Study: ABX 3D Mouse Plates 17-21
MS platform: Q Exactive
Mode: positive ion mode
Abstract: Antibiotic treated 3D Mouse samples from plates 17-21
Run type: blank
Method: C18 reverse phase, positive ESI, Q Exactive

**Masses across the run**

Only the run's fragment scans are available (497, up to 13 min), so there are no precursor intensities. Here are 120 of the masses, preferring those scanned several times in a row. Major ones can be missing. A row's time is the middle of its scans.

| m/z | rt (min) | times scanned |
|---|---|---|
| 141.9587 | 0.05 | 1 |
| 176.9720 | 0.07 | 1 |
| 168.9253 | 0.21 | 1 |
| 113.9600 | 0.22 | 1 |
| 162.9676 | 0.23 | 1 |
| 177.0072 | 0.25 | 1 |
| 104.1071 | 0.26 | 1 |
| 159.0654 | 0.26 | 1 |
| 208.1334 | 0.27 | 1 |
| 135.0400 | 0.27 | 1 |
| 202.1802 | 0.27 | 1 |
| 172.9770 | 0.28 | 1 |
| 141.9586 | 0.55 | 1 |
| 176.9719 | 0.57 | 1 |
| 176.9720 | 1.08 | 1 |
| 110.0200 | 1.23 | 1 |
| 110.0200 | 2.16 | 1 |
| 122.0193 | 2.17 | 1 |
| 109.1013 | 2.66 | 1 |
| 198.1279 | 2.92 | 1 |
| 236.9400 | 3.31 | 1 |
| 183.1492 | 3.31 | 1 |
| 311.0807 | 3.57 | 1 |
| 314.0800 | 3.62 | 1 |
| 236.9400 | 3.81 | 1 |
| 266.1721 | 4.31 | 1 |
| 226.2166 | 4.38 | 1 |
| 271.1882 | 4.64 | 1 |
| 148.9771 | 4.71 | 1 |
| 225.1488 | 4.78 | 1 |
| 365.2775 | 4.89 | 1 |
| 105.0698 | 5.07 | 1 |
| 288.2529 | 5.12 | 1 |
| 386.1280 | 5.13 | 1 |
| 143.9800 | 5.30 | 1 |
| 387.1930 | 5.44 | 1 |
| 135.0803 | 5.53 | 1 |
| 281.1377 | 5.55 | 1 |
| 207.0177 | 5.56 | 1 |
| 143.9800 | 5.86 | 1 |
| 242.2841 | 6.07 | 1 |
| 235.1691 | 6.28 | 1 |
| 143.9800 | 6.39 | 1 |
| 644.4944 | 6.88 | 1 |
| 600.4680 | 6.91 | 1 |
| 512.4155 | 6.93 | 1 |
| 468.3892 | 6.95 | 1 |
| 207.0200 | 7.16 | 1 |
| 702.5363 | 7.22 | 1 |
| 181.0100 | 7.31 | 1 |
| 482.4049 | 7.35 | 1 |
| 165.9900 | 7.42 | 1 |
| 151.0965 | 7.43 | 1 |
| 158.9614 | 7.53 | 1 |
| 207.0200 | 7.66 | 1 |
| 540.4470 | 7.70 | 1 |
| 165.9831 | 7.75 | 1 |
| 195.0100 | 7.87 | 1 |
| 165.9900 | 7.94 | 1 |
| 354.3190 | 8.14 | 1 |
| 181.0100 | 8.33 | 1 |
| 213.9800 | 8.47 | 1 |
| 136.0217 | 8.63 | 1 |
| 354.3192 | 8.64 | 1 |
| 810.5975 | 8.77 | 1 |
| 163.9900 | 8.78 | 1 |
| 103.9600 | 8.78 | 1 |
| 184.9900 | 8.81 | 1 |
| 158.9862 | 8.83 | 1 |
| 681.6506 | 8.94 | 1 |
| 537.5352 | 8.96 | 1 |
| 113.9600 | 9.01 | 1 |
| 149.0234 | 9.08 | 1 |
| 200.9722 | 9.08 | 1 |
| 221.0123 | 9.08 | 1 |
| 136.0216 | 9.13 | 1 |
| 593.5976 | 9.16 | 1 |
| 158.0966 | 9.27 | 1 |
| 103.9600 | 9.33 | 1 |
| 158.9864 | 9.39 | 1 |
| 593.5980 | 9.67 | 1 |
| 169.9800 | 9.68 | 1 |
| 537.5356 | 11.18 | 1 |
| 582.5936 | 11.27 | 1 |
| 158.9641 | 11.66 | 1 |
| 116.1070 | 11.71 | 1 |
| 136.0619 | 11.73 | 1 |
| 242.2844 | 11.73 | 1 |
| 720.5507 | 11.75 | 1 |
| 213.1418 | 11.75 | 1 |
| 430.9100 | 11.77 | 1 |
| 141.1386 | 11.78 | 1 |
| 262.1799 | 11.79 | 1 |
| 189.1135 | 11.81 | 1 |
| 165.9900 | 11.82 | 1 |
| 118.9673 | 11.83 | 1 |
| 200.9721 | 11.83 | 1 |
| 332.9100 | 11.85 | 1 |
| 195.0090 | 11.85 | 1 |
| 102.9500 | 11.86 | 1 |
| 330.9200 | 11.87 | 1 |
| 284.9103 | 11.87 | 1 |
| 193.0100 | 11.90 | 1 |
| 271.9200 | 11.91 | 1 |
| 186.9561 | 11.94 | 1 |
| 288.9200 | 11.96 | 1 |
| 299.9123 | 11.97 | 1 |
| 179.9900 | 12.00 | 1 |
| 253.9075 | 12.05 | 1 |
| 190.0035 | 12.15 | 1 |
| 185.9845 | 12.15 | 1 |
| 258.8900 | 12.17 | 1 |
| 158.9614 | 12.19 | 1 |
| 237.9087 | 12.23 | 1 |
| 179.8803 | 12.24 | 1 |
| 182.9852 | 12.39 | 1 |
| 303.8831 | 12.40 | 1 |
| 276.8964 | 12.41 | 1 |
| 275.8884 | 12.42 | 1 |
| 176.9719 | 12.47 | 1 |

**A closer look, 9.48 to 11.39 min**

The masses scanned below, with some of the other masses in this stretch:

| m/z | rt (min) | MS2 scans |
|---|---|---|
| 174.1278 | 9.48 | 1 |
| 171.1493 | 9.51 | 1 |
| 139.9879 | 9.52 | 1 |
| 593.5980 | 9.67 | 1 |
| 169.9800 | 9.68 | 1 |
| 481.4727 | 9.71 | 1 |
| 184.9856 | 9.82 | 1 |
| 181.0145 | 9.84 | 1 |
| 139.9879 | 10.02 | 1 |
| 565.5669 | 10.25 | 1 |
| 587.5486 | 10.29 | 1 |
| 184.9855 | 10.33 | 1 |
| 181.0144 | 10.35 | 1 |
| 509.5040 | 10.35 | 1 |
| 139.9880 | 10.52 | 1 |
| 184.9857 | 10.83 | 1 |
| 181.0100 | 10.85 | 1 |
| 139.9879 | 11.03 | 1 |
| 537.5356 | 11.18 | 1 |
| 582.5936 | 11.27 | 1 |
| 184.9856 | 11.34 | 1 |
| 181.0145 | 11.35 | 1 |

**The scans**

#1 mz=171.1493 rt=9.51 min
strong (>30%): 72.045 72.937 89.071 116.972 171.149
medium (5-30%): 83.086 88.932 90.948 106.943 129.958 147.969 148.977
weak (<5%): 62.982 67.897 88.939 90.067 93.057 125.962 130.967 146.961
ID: Assigned product ions: 89.071 C3H9N2O+, 83.086 C6H11+, 72.045 C3H6NO+. [M+H]+ of C9H18N2O; best candidate, uncertain: 3-Cyclohexyl-1,1-dimethylurea, CN(C)C(=O)NC1CCCCC1.
Ranked candidates for C9H18N2O [M+H]+: 3-Cyclohexyl-1,1-dimethylurea, CN(C)C(=O)NC1CCCCC1 (58%); something else (42%)

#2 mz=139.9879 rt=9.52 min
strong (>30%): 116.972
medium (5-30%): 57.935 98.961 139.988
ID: Reads as inorganic or metal-containing ion.

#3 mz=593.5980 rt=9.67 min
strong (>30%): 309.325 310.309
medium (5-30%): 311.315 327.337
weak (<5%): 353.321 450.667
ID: Best ion formula, uncertain: C38H77N2O2+. This spectrum alone may not be enough to confirm it.
Ranked candidates for C38H76N2O2 [M+H]+: CCCCCCCCCCCCCCCCCC(=O)NCCNC(=O)CCCCCCCCCCCCCCCCC (45%); N-(2-aminoethyl)-N-octadecanoyloctadecanamide, CCCCCCCCCCCCCCCCCC(=O)N(CCN)C(=O)CCCCCCCCCCCCCCCCC (3%); something else (52%)

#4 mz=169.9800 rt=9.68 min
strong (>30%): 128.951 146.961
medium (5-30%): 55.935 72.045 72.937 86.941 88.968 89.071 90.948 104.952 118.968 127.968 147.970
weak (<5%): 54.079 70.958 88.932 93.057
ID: Reads as inorganic or metal-containing ion.

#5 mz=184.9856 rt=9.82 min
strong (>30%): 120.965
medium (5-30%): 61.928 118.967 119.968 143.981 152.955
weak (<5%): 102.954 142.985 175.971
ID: Reads as inorganic or metal-containing ion.

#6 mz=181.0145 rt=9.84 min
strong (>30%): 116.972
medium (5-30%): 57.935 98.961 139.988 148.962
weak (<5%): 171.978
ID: Reads as inorganic or metal-containing ion.

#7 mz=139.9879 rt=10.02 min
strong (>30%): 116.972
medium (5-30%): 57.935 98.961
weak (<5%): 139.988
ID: Reads as inorganic or metal-containing ion.

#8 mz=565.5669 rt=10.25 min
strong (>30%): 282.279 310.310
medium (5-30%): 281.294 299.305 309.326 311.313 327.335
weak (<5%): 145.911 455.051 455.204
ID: Likely N-[2-(hexadecanoylamino)ethyl]octadecanamide, CCCCCCCCCCCCCCCCCC(=O)NCCNC(=O)CCCCCCCCCCCCCCC or a close isomer (C36H72N2O2, [M+H]+).

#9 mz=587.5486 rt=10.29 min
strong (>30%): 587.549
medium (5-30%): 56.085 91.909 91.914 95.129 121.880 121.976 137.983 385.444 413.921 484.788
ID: Appears at about the same time as scan 8, and the two masses fit one molecule, C36H72N2O2, as [M+H]+ there and [M+Na]+ here. The ion is then C36H72N2NaO2+.

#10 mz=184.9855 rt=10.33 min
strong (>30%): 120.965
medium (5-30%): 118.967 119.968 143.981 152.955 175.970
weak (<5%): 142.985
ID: Reads as inorganic or metal-containing ion.

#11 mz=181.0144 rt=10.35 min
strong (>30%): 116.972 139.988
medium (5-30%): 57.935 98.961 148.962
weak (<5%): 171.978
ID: Reads as inorganic or metal-containing ion.

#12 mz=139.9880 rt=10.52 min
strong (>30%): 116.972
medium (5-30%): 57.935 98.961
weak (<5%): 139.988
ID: Reads as inorganic or metal-containing ion.

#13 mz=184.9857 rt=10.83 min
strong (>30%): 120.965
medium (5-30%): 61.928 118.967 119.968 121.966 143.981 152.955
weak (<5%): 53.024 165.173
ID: Reads as inorganic or metal-containing ion.

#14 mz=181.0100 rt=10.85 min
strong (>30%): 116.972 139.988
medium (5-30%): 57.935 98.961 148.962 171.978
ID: Reads as inorganic or metal-containing ion.

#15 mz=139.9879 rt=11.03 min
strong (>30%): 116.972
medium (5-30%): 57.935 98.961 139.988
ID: Reads as inorganic or metal-containing ion.

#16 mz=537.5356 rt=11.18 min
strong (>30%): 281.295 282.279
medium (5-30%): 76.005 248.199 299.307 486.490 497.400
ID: [M+H]+ of C34H68N2O2; a weak lead is N-[2-(hexadecanoylamino)ethyl]hexadecanamide, CCCCCCCCCCCCCCCC(=O)NCCNC(=O)CCCCCCCCCCCCCCC or something close to it. Class: Fatty Acyls.
Ranked candidates for C34H68N2O2 [M+H]+: N-[2-(hexadecanoylamino)ethyl]hexadecanamide, CCCCCCCCCCCCCCCC(=O)NCCNC(=O)CCCCCCCCCCCCCCC (48%); 2-hexyl-N-[2-(2-hexyldecanoylamino)ethyl]decanamide, CCCCCCCCC(CCCCCC)C(=O)NCCNC(=O)C(CCCCCC)CCCCCCCC (4%); something else (48%)

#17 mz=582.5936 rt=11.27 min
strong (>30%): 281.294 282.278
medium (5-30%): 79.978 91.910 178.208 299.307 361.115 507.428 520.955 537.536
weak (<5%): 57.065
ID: Assigned ions: 282.278 C18H36NO+, 281.294 C18H37N2+. [M+NH4]+ of C36H72N2O2; a weak lead is N-[2-(hexadecanoylamino)ethyl]octadecanamide, CCCCCCCCCCCCCCCCCC(=O)NCCNC(=O)CCCCCCCCCCCCCCC or something close to it.

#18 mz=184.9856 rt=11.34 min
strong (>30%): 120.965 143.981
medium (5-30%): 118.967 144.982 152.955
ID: Reads as inorganic or metal-containing ion.

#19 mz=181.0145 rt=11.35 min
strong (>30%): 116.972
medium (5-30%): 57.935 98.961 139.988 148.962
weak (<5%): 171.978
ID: Reads as inorganic or metal-containing ion.

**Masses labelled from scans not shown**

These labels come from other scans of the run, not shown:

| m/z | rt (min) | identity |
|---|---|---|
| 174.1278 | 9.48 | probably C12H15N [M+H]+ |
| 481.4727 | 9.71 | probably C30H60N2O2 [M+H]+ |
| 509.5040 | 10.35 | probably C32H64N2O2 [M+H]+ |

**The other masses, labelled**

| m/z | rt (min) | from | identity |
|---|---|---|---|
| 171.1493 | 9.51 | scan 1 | tentatively 3-Cyclohexyl-1,1-dimethylurea, C9H18N2O [M+H]+ |
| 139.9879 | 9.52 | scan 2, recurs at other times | probably an inorganic or metal-containing ion (perhaps background, or a peak's tail) |
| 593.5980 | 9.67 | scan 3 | tentatively C38H77N2O2+ |
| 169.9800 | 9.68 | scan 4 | probably an inorganic or metal-containing ion |
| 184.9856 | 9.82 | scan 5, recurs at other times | probably an inorganic or metal-containing ion (perhaps background, or a peak's tail) |
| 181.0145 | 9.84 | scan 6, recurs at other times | probably an inorganic or metal-containing ion (perhaps background, or a peak's tail) |
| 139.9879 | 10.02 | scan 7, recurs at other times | probably an inorganic or metal-containing ion (perhaps background, or a peak's tail) |
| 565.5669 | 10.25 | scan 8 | likely N-[2-(hexadecanoylamino)ethyl]octadecanamide or an isomer, C36H72N2O2 [M+H]+, usually a lab contaminant |
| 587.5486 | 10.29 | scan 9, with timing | probably [M+Na]+ of the molecule that gives 565.5669 (likely N-[2-(hexadecanoylamino)ethyl]octadecanamide or an isomer), usually a lab contaminant |
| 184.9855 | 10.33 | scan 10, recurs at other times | probably an inorganic or metal-containing ion (perhaps background, or a peak's tail) |
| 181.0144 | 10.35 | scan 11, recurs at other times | probably an inorganic or metal-containing ion (perhaps background, or a peak's tail) |
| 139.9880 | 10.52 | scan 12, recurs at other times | probably an inorganic or metal-containing ion (perhaps background, or a peak's tail) |
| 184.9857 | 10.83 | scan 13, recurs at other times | probably an inorganic or metal-containing ion (perhaps background, or a peak's tail) |
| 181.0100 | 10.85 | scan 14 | probably an inorganic or metal-containing ion |
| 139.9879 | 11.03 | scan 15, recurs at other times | probably an inorganic or metal-containing ion (perhaps background, or a peak's tail) |
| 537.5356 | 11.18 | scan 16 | tentatively N-[2-(hexadecanoylamino)ethyl]hexadecanamide or an isomer, C34H68N2O2 [M+H]+, usually a lab contaminant |
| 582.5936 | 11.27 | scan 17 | tentatively N-[2-(hexadecanoylamino)ethyl]octadecanamide or an isomer, C36H72N2O2 [M+NH4]+, usually a lab contaminant |
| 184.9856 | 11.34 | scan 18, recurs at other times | probably an inorganic or metal-containing ion (perhaps background, or a peak's tail) |
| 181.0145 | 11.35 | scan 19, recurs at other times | probably an inorganic or metal-containing ion (perhaps background, or a peak's tail) |

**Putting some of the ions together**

- At 10.25 min, 2 masses probably come from one molecule, likely N-[2-(hexadecanoylamino)ethyl]octadecanamide or an isomer (C36H72N2O2), usually a lab contaminant: 565.5669 [M+H]+ and 587.5486 [M+Na]+.